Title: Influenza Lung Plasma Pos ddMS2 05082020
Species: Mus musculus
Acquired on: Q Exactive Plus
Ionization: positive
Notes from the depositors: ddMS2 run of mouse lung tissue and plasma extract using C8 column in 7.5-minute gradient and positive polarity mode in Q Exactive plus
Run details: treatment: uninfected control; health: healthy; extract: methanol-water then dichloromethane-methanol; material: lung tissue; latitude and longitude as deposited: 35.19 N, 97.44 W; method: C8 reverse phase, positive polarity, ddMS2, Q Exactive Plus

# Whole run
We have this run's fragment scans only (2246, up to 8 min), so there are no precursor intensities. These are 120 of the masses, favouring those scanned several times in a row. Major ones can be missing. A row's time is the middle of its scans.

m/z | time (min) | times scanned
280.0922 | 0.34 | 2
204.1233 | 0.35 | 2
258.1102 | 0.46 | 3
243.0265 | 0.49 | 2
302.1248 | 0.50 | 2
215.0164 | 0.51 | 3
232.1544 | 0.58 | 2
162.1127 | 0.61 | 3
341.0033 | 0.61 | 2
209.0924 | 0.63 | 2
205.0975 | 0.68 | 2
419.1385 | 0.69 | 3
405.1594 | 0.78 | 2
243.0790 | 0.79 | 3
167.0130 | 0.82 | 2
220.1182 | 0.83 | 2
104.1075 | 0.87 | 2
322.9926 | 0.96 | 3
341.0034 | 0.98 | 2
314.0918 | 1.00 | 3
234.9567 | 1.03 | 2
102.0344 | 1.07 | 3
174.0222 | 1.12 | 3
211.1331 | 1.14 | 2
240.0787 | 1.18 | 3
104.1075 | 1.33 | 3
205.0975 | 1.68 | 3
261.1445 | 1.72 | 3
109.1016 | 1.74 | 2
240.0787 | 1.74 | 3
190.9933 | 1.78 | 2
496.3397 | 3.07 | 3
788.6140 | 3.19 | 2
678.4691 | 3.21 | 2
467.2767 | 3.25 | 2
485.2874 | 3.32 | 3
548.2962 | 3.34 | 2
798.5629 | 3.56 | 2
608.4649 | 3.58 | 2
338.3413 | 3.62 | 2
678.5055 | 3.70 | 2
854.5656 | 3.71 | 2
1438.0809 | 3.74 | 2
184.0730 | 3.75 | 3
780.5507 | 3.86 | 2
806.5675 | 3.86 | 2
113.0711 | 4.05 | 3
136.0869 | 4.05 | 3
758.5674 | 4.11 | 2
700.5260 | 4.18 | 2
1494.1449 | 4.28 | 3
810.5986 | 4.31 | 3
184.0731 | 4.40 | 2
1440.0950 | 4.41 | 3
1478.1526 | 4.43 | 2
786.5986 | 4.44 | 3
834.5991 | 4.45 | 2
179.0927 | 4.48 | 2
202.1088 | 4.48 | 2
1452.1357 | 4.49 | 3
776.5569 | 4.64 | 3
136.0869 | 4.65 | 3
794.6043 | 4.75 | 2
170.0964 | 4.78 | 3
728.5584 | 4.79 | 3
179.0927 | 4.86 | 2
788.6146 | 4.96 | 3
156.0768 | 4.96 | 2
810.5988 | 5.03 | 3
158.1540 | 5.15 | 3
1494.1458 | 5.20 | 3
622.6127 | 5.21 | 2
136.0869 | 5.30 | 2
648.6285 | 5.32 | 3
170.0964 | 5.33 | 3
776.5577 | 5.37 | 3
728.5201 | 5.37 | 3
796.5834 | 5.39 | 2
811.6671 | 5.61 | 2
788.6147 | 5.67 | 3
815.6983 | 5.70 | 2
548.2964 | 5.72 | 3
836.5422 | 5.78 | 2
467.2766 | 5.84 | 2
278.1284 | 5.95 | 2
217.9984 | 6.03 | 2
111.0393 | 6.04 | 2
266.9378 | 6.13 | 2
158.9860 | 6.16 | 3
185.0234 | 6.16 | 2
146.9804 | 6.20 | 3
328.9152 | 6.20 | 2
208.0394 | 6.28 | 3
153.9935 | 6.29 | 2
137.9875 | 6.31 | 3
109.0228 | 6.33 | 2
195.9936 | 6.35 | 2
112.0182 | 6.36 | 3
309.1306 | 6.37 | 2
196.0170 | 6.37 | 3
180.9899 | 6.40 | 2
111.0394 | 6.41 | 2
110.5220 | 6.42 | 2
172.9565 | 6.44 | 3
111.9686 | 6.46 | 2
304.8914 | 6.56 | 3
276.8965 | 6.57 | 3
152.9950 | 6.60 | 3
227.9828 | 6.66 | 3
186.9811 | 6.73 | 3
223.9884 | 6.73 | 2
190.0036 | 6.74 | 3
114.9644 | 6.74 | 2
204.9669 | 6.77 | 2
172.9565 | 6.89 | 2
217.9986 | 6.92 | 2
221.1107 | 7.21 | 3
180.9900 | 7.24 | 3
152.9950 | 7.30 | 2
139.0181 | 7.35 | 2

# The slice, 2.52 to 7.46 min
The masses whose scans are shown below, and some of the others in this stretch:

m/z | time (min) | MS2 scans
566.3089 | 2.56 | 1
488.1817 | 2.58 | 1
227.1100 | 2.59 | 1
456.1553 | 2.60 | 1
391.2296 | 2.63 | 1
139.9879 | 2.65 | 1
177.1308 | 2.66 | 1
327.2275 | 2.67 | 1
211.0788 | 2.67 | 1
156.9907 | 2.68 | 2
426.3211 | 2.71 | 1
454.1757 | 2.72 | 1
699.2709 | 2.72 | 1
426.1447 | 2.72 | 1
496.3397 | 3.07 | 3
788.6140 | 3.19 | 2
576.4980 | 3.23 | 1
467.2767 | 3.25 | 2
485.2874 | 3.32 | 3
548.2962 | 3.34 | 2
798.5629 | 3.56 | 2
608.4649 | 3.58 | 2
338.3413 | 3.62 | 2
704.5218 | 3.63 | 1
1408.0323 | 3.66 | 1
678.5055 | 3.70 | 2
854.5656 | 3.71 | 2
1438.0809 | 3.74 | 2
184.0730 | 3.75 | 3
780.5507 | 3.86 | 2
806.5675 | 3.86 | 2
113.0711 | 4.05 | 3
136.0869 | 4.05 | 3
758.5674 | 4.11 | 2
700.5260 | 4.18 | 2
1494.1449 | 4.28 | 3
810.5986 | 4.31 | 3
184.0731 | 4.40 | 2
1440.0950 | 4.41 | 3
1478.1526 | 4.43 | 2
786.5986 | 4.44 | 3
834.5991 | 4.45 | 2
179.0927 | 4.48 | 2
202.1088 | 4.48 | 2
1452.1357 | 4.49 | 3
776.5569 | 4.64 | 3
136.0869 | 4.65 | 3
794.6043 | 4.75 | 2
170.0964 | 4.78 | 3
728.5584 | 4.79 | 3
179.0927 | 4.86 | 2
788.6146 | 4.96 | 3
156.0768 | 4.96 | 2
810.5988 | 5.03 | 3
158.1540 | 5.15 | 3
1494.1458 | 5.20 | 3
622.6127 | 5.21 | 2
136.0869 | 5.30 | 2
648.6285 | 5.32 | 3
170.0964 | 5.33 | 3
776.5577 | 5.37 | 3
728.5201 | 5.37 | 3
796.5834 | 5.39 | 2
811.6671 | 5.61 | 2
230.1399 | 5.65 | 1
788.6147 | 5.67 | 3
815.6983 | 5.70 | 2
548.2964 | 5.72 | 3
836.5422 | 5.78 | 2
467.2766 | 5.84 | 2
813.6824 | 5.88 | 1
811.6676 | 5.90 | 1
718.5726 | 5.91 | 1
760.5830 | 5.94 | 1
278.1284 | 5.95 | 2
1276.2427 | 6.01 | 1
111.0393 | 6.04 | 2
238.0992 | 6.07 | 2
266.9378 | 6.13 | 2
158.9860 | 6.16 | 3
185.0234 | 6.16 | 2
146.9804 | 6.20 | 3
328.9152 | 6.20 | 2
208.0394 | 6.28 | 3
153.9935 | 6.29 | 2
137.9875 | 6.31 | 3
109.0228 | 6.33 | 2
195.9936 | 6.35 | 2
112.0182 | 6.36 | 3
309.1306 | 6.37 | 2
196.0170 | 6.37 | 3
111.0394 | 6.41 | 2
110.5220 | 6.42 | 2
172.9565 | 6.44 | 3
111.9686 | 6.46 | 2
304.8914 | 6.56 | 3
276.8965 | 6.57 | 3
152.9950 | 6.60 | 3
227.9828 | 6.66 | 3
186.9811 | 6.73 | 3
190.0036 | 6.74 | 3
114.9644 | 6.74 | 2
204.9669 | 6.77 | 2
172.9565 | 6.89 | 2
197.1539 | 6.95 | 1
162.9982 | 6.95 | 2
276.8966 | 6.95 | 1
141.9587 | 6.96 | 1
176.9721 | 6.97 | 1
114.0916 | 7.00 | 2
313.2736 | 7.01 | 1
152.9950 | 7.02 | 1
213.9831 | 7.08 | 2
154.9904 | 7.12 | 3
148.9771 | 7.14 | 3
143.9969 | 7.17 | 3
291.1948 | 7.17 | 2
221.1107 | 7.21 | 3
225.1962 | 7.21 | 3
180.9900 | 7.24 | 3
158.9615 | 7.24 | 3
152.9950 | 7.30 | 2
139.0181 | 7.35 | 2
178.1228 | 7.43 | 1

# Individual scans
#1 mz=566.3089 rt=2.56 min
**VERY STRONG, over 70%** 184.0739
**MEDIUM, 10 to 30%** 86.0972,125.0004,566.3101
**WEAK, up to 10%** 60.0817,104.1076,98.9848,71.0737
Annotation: Tentative composition C24H50NNaO10P+. This ion alone may not settle the call. (p = 0.67).
Assigned peaks:
  566.3101: C24H50NNaO10P+ precursor
  86.0972: C5H12N+
  60.0817: C3H10N+

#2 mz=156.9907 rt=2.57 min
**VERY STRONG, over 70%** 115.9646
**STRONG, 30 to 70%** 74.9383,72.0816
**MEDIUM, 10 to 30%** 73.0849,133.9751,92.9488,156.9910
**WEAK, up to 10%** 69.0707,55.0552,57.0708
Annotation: Likely inorganic or metal-containing ion. (p = 0.80)

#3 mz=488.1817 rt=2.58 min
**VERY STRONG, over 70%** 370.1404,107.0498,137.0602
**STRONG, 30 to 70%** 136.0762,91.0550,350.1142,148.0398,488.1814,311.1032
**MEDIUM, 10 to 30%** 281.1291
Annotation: Likely formula C27H25N3O6 ([M+H]+, ion C27H26N3O6+). This scan alone may not settle the call. (p = 0.91).
Assigned peaks:
  488.1814: C27H26N3O6+ precursor
  370.1404: C19H20N3O5+ (C8H6O lost)
  350.1142: C19H16N3O4+ (C8H10O2 lost)
  311.1032: C17H15N2O4+ (C10H11NO2 lost)
  281.1291: C17H17N2O2+
  148.0398: C8H6NO2+
  137.0602: C8H9O2+
  136.0762: C8H10NO+
  107.0498: C7H7O+
  91.0550: C7H7+

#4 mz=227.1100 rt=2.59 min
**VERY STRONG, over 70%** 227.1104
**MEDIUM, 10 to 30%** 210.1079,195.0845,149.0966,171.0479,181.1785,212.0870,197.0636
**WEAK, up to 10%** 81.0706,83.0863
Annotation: Likely formula C12H18O2S ([M+H]+, ion C12H19O2S+). (p = 0.75).
Assigned peaks:
  227.1104: C12H19O2S+ precursor
  212.0870: C11H16O2S+•
  210.1079: C12H18OS+•
  197.0636: C10H13O2S+ (C2H6 lost)
  195.0845: C11H15OS+ (CH4O lost)
  171.0479: C8H11O2S+ (C4H8 lost)
  149.0966: C10H13O+ (C2H6OS lost)
  83.0863: C6H11+ (C6H8O2S lost)
  81.0706: C6H9+ (C6H10O2S lost)

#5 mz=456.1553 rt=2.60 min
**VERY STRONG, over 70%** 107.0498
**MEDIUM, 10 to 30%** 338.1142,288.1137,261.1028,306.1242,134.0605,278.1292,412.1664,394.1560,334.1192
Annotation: Likely formula C26H21N3O5 ([M+H]+, ion C26H22N3O5+). (p = 0.89).
Assigned peaks:
  412.1664: C25H22N3O3+ (CO2 lost)
  394.1560: C25H20N3O2+ (CH2O3 lost)
  338.1142: C18H16N3O4+ (C8H6O lost)
  334.1192: C19H16N3O3+ (C7H6O2 lost)
  306.1242: C18H16N3O2+ (C8H6O3 lost)
  288.1137: C18H14N3O+ (C8H8O4 lost)
  278.1292: C17H16N3O+ (C9H6O4 lost)
  261.1028: C17H13N2O+ (C9H9NO4 lost)
  134.0605: C8H8NO+
  107.0498: C7H7O+
Ranked candidates for C26H21N3O5 [M+H]+:
  c2-hydroperoxy-coelenterazine, O=C1N2C=C(c3ccc(O)cc3)N=C(Cc3ccccc3)C2=NC1(Cc1ccc(O)cc1)OO 0.27
  coelenterazine dioxetanone, O=C1OOC1(Cc1ccc(O)cc1)Nc1ncc(-c2ccc(O)cc2)nc1Cc1ccccc1 0.25
  other 0.48

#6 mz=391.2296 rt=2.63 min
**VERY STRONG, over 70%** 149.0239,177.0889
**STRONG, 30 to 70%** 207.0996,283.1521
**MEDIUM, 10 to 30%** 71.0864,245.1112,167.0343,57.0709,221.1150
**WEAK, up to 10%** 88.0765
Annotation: [M+H]+ of C15H30N6O6, probably Hexa(methoxymethyl)melamine, COCN(COC)c1nc(N(COC)COC)nc(N(COC)COC)n1. (p = 0.75). Likely class: Organonitrogen compounds.
Assigned peaks:
  221.1150: C8H17N2O5+ (C7H14N4O lost)
  167.0343: C8H7O4+
  149.0239: C8H5O3+
  88.0765: C4H10NO+
  71.0864: C5H11+
  57.0709: C4H9+
Ranked candidates for C15H30N6O6 [M+H]+:
  Hexa(methoxymethyl)melamine, COCN(COC)c1nc(N(COC)COC)nc(N(COC)COC)n1 0.75
  other 0.25

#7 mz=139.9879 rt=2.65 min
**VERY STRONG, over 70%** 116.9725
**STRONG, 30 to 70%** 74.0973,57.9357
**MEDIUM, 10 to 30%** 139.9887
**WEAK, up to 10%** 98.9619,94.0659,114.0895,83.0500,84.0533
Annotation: Likely inorganic or metal-containing ion. This scan alone may not settle the call. (p = 0.78)

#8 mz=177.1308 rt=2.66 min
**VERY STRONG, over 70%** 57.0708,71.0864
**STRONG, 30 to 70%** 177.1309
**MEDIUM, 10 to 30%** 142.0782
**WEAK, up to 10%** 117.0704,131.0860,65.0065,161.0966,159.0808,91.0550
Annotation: Likely formula C9H20OS ([M+H]+, ion C9H21OS+). (p = 0.90).
Assigned peaks:
  177.1309: C9H21OS+ precursor
  71.0864: C5H11+ (C4H10OS lost)
  65.0065: CH5OS+ (C8H16 lost)
  57.0708: C4H9+ (C5H12OS lost)

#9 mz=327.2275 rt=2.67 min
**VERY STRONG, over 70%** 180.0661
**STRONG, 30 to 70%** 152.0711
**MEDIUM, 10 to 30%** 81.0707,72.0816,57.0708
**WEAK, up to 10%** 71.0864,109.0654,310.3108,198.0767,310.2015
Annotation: Likely formula C17H27NO4 ([M+NH4]+, ion C17H31N2O4+). (p = 0.85).
Assigned peaks:
  198.0767: C9H12NO4+ (C8H19N lost)
  152.0711: C8H10NO2+ (C9H21NO2 lost)
  109.0654: C7H9O+
  81.0707: C6H9+
  72.0816: C4H10N+
  71.0864: C5H11+
  57.0708: C4H9+

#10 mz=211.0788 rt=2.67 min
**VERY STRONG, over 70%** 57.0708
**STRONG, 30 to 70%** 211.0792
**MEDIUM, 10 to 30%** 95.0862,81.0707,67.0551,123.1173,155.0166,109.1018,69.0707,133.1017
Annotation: Tentative composition C11H15O2S+. (p = 0.51).
Assigned peaks:
  211.0792: C11H15O2S+ precursor
  155.0166: C7H7O2S+ (C4H8 lost)
  133.1017: C10H13+ (CH2O2S lost)
  123.1173: C9H15+ (C2O2S lost)
  109.1018: C8H13+ (C3H2O2S lost)
  95.0862: C7H11+ (C4H4O2S lost)
  81.0707: C6H9+ (C5H6O2S lost)
  69.0707: C5H9+ (C6H6O2S lost)
  67.0551: C5H7+ (C6H8O2S lost)
  57.0708: C4H9+ (C7H6O2S lost)

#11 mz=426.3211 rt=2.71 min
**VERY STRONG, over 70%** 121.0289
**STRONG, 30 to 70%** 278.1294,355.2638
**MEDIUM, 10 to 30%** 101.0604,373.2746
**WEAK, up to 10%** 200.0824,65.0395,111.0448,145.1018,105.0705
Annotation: Likely formula C24H40O5 ([M+NH4]+, ion C24H44NO5+). (p = 0.90). Likely class: Steroids and steroid derivatives.
Assigned peaks:
  373.2746: C24H37O3+ (2 H2O + NH3 lost)
  355.2638: C24H35O2+
  121.0289: C7H5O2+
  101.0604: C5H9O2+
Ranked candidates for C24H40O5 [M+NH4]+:
  avicholic acid, CC(CCC(=O)O)C1C(O)CC2C3C(O)CC4CC(O)CCC4(C)C3CCC21C 0.11
  cholic acid, CC(CCC(=O)O)C1CCC2C3C(O)CC4CC(O)CCC4(C)C3CC(O)C12C 0.07
  Muricholic acid, CC(CCC(=O)O)C1CCC2C3C(O)C(O)C4CC(O)CCC4(C)C3CCC12C 0.04
  other 0.78

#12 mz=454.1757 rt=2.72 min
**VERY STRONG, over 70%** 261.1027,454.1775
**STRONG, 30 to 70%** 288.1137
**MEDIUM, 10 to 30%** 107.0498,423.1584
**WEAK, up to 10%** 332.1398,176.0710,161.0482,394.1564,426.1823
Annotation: Tentative composition C27H24N3O4+. (p = 0.65).
Assigned peaks:
  454.1775: C27H24N3O4+ precursor
  426.1823: C26H24N3O3+ (CO lost)
  423.1584: C26H21N3O3+•
  394.1564: C25H20N3O2+ (C2H4O2 lost)
  332.1398: C20H18N3O2+ (C7H6O2 lost)
  288.1137: C18H14N3O+ (C9H10O3 lost)
  261.1027: C17H13N2O+ (C10H11NO3 lost)
  176.0710: C10H10NO2+
  107.0498: C7H7O+
Ranked candidates for C27H23N3O4 [M+H]+:
  COC1(Cc2ccc(O)cc2)N=C2C(Cc3ccccc3)=NC(c3ccc(O)cc3)=CN2C1=O (in silico) 0.15
  other 0.85

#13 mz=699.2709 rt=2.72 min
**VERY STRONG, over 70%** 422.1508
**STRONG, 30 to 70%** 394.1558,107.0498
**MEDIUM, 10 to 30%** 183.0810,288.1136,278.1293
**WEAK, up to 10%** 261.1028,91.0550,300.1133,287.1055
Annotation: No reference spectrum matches. Formula: undetermined. Small ions: 107.0498 C7H7O+, 91.0550 C7H7+.

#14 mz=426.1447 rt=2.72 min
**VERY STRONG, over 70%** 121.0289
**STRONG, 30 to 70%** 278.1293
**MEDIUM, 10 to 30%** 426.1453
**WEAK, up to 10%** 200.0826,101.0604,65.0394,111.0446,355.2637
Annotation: Likely formula C25H19N3O4 ([M+H]+, ion C25H20N3O4+). (p = 0.75).
Assigned peaks:
  426.1453: C25H20N3O4+ precursor
  278.1293: C17H16N3O+ (C8H4O3 lost)
  200.0826: C11H10N3O+
  121.0289: C7H5O2+
Ranked candidates for C25H19N3O4 [M+H]+:
  O=C(Nc1ncc(-c2ccc(O)cc2)nc1Cc1ccccc1)C(=O)c1ccc(O)cc1 (in silico) 0.20
  other 0.80

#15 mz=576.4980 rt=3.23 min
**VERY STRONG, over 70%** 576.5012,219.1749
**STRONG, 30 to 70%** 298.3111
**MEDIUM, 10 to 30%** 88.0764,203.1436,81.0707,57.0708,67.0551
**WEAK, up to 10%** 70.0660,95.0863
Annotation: Tentative composition C36H66NO4+. This spectrum alone may not be enough to confirm it. (p = 0.55).
Assigned peaks:
  576.5012: C36H66NO4+ precursor
  298.3111: C19H40NO+
  219.1749: C15H23O+
  203.1436: C14H19O+
  95.0863: C7H11+
  88.0764: C4H10NO+
  81.0707: C6H9+
  70.0660: C4H8N+
  67.0551: C5H7+
  57.0708: C4H9+

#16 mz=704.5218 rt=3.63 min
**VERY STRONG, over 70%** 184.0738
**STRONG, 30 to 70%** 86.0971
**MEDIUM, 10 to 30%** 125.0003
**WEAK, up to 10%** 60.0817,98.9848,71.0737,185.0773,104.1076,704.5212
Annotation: [M+H]+ of PC 30:1, C38H74NO8P (rule-based lipid annotation).
Assigned peaks:
  704.5212: C38H75NO8P+ precursor
  184.0738: C5H15NO4P+
  125.0003: C2H6O4P+
  86.0971: C5H12N+
  60.0817: C3H10N+

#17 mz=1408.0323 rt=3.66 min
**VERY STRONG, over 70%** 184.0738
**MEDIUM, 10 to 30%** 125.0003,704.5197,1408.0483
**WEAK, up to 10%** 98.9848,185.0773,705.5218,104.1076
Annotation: Elutes with scan 16, and the two masses fit one molecule, C38H74NO8P, as [M+H]+ there and [2M+H]+ here. Likely the lipid PC 30:1 (C38H74NO8P, [2M+H]+). This ion alone may not settle the call. (p = 0.76).
Assigned peaks:
  1408.0483: C76H149N2O16P2+ precursor
  184.0738: C5H15NO4P+
  125.0003: C2H6O4P+
  98.9848: H4O4P+

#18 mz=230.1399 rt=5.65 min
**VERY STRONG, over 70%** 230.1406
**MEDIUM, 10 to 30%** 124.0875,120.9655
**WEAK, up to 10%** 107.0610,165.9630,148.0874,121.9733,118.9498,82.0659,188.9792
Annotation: Tentative composition C12H16N5+.

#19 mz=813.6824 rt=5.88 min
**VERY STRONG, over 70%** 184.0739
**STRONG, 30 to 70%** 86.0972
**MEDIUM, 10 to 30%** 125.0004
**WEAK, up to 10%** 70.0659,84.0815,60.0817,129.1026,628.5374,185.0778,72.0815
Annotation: sphingomyelin; SM 42:2;O2; C47H93N2O6P; [M+H]+.
Assigned peaks:
  184.0739: C5H15NO4P+
  125.0004: C2H6O4P+
  86.0972: C5H12N+
  84.0815: C5H10N+
  70.0659: C4H8N+
  60.0817: C3H10N+

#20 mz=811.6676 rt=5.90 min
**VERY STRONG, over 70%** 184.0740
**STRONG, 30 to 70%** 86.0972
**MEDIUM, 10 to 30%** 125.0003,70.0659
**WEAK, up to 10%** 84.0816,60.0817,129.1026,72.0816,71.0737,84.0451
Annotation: SM 42:3;O2, C47H91N2O6P, [M+H]+; sphingomyelin by its class-specific fragments.
Assigned peaks:
  184.0740: C5H15NO4P+
  129.1026: C6H13N2O+
  125.0003: C2H6O4P+
  86.0972: C5H12N+
  84.0816: C5H10N+
  72.0816: C4H10N+
  70.0659: C4H8N+
  60.0817: C3H10N+

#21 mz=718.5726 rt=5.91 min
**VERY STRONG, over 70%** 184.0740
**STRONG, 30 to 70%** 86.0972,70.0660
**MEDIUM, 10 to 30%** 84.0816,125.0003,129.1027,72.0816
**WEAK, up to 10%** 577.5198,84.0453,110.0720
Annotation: Lipid: PC O-32:1 (C40H80NO7P, [M+H]+).
Assigned peaks:
  577.5198: C37H69O4+
  184.0740: C5H15NO4P+
  125.0003: C2H6O4P+
  86.0972: C5H12N+
  84.0816: C5H10N+
  84.0453: C4H6NO+
  72.0816: C4H10N+
  70.0660: C4H8N+

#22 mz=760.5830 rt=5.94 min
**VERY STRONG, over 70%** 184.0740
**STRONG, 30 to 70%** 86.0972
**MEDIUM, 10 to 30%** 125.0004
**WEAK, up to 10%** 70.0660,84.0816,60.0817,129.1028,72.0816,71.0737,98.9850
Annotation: Fragments are those of a phosphatidylcholine. Mass fits PC 34:1, C42H82NO8P, as [M+H]+.
Assigned peaks:
  184.0740: C5H15NO4P+
  125.0004: C2H6O4P+
  86.0972: C5H12N+
  84.0816: C5H10N+
  70.0660: C4H8N+
  60.0817: C3H10N+

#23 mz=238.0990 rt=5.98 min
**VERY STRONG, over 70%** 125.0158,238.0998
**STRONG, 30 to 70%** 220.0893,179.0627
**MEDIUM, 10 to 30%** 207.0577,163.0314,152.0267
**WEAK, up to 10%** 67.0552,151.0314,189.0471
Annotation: [M+H]+ of Ketamine (C13H16ClNO); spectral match. CNC1(c2ccccc2Cl)CCCCC1=O.
Assigned peaks:
  238.0998: C13H17ClNO+ precursor
  220.0893: C13H15ClN+ (H2O lost)
  207.0577: C12H12ClO+ (CH5N lost)
  189.0471: C12H10Cl+
  179.0627: C11H12Cl+ (C2H5NO lost)
  163.0314: C10H8Cl+ (C3H9NO lost)
  152.0267: C8H7ClN+ (C5H10O lost)
  151.0314: C9H8Cl+ (C4H9NO lost)
  125.0158: C7H6Cl+ chlorobenzyl
  67.0552: C5H7+ (C8H10ClNO lost)

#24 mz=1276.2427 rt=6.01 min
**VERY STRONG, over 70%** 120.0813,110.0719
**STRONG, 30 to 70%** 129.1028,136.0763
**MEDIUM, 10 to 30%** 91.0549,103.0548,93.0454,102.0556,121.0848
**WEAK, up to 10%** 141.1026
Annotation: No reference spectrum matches. Formula: undetermined. Small ions: 120.0813 C8H10N+, 110.0719 C5H8N3+, 103.0548 C8H7+, 102.0556 C4H8NO2+, 93.0454 C5H5N2+, 91.0549 C7H7+. Possible markers: 120.0813 (phenylalanine immonium), 110.0719 (histidine immonium), 91.0549 (benzyl or tropylium).

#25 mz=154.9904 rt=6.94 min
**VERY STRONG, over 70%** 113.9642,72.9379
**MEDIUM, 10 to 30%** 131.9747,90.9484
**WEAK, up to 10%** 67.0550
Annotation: Likely inorganic or metal-containing ion. (p = 0.80)

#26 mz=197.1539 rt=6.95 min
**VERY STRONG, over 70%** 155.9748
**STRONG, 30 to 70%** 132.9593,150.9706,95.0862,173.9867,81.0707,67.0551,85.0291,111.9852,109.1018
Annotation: Tentative composition C12H21O2+. (p = 0.86).
Assigned peaks:
  109.1018: C8H13+ (C4H8O2 lost)
  95.0862: C7H11+ (C5H10O2 lost)
  85.0291: C4H5O2+ (C8H16 lost)
  81.0707: C6H9+ (C6H12O2 lost)
  67.0551: C5H7+ (C7H14O2 lost)

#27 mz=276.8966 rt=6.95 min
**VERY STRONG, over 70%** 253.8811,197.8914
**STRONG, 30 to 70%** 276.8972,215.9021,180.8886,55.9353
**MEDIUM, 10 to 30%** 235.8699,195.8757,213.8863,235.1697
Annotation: Likely inorganic or metal-containing ion. (p = 0.80)

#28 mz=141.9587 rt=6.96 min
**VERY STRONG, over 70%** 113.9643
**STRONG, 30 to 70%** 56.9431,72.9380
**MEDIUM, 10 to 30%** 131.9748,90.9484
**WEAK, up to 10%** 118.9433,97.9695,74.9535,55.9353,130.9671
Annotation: Likely inorganic or metal-containing ion. (p = 0.80)

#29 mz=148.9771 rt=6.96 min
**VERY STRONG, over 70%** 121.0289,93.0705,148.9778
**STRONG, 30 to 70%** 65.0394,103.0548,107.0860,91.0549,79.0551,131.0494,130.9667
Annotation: Likely inorganic or metal-containing ion. This scan alone may not settle the call. (p = 0.78)

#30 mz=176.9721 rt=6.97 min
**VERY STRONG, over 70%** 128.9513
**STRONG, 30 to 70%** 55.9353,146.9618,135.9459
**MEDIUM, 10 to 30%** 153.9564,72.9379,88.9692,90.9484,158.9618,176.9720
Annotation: Likely inorganic or metal-containing ion. (p = 0.80)

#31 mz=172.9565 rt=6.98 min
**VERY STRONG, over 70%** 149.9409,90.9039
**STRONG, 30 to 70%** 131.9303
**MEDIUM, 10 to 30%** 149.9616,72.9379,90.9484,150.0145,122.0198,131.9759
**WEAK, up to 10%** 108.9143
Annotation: Likely inorganic or metal-containing ion. (p = 0.80)

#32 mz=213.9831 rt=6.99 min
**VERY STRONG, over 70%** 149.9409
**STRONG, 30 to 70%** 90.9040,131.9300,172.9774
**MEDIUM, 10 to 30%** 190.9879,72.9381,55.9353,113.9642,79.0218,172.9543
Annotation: Likely inorganic or metal-containing ion. (p = 0.80)

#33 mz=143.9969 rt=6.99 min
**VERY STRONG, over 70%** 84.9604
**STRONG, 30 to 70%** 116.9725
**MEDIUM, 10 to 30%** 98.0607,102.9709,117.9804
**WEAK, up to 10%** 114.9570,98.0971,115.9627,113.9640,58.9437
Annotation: Likely inorganic or metal-containing ion. This scan alone may not settle the call. (p = 0.78)

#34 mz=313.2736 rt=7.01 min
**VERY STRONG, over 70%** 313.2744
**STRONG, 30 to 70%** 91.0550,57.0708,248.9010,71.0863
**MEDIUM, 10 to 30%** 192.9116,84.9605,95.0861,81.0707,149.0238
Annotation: A weak lead: MG 16:0, C19H38O4, [M+H-H2O]+. (p = 0.54).
Assigned peaks:
  313.2744: C19H37O3+ precursor
  95.0861: C7H11+
  91.0550: C7H7+
  81.0707: C6H9+
  71.0863: C5H11+
  57.0708: C4H9+

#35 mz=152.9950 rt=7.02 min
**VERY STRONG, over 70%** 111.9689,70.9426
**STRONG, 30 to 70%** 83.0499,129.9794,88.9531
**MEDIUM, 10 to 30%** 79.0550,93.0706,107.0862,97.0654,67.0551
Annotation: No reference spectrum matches. Formula: undetermined.

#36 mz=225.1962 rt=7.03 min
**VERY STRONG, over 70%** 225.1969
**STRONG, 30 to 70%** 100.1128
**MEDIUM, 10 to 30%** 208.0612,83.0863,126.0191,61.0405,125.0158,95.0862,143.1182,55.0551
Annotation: Likely Dicyclohexylurea, O=C(NC1CCCCC1)NC1CCCCC1 or a close isomer (C13H24N2O, [M+H]+). (p = 0.87).
Assigned peaks:
  225.1969: C13H25N2O+ precursor
  143.1182: C7H15N2O+ (C6H10 lost)
  100.1128: C6H14N+ (C7H11NO lost)
  95.0862: C7H11+ (C6H14N2O lost)
  83.0863: C6H11+ (C7H14N2O lost)
  55.0551: C4H7+ (C9H18N2O lost)
Ranked candidates for C13H24N2O [M+H]+:
  Dicyclohexylurea, O=C(NC1CCCCC1)NC1CCCCC1 0.46
  other 0.54

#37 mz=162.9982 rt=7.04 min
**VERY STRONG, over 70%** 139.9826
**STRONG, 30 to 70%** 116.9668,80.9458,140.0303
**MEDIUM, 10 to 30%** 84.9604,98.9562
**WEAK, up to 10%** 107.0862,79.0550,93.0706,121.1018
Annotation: Likely inorganic or metal-containing ion. This scan alone may not settle the call. (p = 0.78)

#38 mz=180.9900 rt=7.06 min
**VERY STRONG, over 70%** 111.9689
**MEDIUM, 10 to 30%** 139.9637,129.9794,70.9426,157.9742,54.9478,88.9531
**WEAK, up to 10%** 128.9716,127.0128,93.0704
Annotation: Likely inorganic or metal-containing ion. (p = 0.80)

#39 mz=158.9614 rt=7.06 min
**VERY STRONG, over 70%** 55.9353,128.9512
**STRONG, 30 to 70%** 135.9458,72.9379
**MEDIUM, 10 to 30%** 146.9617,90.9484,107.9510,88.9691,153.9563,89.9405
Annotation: Likely salt cluster ion. (p = 0.80)

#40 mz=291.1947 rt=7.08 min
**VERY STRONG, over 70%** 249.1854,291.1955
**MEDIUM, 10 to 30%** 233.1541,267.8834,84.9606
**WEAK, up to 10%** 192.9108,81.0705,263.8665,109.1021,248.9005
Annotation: Tentative composition C18H27O3+. This spectrum alone may not be enough to confirm it. (p = 0.61).
Assigned peaks:
  291.1955: C18H27O3+ precursor
  249.1854: C16H25O2+ (C2H2O lost)
  233.1541: C15H21O2+ (C3H6O lost)
  109.1021: C8H13+ (C10H14O3 lost)
  81.0705: C6H9+

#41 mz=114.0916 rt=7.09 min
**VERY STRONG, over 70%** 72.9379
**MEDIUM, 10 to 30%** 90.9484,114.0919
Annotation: Tentative composition C6H12NO+. Much of the strong signal is not assigned to this ion.

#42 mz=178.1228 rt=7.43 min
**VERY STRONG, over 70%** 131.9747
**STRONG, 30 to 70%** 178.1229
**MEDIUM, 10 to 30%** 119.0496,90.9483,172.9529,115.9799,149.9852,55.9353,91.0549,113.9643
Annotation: Likely inorganic or metal-containing ion. This scan alone may not settle the call. (p = 0.78)

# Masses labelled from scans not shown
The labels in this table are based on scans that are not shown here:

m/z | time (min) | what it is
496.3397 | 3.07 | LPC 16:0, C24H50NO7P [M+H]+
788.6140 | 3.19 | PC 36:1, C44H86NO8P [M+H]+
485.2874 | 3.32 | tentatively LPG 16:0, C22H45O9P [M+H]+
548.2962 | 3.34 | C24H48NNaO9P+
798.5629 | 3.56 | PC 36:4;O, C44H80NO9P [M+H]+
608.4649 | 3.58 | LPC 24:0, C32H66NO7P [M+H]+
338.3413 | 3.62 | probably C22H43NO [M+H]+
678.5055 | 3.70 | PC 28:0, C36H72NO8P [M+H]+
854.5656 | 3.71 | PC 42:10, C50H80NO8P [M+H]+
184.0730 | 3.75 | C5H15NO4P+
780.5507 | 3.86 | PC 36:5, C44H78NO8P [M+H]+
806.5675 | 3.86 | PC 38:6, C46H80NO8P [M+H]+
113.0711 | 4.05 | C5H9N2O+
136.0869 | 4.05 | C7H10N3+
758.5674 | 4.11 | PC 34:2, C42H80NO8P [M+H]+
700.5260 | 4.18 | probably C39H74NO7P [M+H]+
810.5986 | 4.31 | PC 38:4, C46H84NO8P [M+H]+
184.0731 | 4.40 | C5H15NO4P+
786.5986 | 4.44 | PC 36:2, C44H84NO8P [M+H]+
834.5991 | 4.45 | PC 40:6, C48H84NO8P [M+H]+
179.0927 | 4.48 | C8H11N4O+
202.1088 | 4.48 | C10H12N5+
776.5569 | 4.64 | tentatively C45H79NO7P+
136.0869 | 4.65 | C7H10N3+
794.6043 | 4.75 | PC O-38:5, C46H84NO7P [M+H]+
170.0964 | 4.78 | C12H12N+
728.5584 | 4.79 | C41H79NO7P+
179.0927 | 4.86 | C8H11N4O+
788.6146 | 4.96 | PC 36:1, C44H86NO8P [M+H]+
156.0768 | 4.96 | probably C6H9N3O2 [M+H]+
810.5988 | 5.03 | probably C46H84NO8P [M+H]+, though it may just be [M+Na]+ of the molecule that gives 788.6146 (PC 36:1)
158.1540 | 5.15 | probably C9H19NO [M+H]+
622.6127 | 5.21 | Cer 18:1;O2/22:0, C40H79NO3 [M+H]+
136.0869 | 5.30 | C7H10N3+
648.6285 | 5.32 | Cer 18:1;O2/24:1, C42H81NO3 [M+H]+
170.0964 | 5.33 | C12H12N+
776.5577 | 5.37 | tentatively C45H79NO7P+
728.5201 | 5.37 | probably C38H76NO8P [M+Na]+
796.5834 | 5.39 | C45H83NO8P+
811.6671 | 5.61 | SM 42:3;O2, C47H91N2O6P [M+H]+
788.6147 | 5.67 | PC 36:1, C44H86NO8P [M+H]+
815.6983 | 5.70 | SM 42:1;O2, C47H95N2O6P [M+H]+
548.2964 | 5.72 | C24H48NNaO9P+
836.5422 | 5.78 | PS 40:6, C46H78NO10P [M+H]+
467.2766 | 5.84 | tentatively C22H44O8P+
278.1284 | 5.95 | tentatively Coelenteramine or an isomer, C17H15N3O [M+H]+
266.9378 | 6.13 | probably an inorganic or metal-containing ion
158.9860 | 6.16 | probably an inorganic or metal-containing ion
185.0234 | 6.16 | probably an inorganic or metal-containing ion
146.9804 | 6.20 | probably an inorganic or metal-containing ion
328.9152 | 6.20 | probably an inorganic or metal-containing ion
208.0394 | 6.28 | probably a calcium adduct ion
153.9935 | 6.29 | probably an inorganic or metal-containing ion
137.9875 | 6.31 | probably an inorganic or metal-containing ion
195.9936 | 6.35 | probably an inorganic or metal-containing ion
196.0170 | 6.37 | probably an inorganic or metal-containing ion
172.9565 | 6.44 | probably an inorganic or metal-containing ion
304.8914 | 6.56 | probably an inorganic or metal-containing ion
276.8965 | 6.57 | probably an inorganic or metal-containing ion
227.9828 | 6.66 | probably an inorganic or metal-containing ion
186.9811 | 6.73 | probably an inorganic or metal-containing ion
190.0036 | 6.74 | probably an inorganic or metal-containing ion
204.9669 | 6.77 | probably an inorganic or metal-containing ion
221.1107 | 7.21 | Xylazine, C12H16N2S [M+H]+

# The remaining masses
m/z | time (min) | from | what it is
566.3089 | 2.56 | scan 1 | tentatively C24H50NNaO10P+
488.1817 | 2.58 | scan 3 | probably C27H25N3O6 [M+H]+
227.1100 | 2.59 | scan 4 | probably C12H18O2S [M+H]+
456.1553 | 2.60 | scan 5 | probably C26H21N3O5 [M+H]+
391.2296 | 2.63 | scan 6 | likely Hexa(methoxymethyl)melamine, C15H30N6O6 [M+H]+, usually a lab contaminant
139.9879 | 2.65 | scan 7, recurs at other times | probably an inorganic or metal-containing ion (perhaps background, or a peak's tail)
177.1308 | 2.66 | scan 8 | probably C9H20OS [M+H]+
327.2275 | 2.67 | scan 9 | probably C17H27NO4 [M+NH4]+
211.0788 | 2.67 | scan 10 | tentatively C11H15O2S+
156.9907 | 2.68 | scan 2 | probably an inorganic or metal-containing ion
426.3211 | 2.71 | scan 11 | probably C24H40O5 [M+NH4]+
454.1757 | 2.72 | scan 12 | tentatively C27H24N3O4+
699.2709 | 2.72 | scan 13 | unassigned
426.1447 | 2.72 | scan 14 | probably C25H19N3O4 [M+H]+
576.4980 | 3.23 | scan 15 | tentatively C36H66NO4+
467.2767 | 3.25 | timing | probably [M+H-H2O]+ of the molecule that gives 485.2874 (tentatively LPG 16:0)
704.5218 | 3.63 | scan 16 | PC 30:1, C38H74NO8P [M+H]+
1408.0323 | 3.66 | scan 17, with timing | probably [2M+H]+ of the molecule that gives 704.5218 (PC 30:1)
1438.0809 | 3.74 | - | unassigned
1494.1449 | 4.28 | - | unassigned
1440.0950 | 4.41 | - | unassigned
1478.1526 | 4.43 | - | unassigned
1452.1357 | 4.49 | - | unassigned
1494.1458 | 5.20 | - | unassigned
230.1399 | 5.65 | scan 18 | tentatively C12H16N5+
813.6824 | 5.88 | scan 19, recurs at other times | SM 42:2;O2, C47H93N2O6P [M+H]+ (perhaps background, or a peak's tail)
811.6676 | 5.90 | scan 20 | SM 42:3;O2, C47H91N2O6P [M+H]+
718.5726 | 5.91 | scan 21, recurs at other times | PC O-32:1, C40H80NO7P [M+H]+ (perhaps background, or a peak's tail)
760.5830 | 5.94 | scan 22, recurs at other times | PC 34:1, C42H82NO8P [M+H]+ (perhaps background, or a peak's tail)
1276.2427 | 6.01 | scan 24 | unassigned
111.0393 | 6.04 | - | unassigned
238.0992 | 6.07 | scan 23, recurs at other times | putatively Ketamine, C13H16ClNO [M+H]+ (perhaps background, or a peak's tail)
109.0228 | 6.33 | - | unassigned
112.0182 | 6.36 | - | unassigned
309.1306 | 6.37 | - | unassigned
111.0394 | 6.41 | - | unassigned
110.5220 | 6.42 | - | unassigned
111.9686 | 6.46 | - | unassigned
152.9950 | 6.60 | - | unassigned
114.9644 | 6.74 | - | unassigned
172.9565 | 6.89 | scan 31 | probably an inorganic or metal-containing ion
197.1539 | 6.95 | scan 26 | tentatively C12H21O2+
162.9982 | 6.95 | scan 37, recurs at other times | probably an inorganic or metal-containing ion (perhaps background, or a peak's tail)
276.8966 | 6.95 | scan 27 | probably an inorganic or metal-containing ion
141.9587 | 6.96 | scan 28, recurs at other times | probably an inorganic or metal-containing ion (perhaps background, or a peak's tail)
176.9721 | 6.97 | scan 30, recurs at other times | probably an inorganic or metal-containing ion (perhaps background, or a peak's tail)
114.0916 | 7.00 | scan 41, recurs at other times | tentatively C6H12NO+ (the spectrum may be mixed) (perhaps background, or a peak's tail)
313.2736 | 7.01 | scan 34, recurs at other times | tentatively MG 16:0, C19H38O4 [M+H-H2O]+ (perhaps background, or a peak's tail)
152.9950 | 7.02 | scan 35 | unassigned
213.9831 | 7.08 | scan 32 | probably an inorganic or metal-containing ion
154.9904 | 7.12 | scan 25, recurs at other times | probably an inorganic or metal-containing ion (perhaps background, or a peak's tail)
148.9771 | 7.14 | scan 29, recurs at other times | probably an inorganic or metal-containing ion (perhaps background, or a peak's tail)
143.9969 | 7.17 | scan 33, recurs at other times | probably an inorganic or metal-containing ion (perhaps background, or a peak's tail)
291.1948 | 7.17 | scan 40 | tentatively C18H27O3+
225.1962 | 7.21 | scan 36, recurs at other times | likely Dicyclohexylurea or an isomer, C13H24N2O [M+H]+, usually a lab contaminant (perhaps background, or a peak's tail)
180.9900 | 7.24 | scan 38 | probably an inorganic or metal-containing ion
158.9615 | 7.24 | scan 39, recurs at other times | probably a salt cluster ion (perhaps background, or a peak's tail)
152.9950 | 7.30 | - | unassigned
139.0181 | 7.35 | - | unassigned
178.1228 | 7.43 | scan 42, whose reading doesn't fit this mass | unassigned

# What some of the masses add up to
- At 3.32 min, 2 masses probably come from one molecule, tentatively LPG 16:0 (C22H45O9P): 485.2874 [M+H]+ and 467.2767 [M+H-H2O]+.
- At 3.63 min, 2 masses probably come from one molecule, PC 30:1 (C38H74NO8P): 704.5218 [M+H]+ and 1408.0323 [2M+H]+.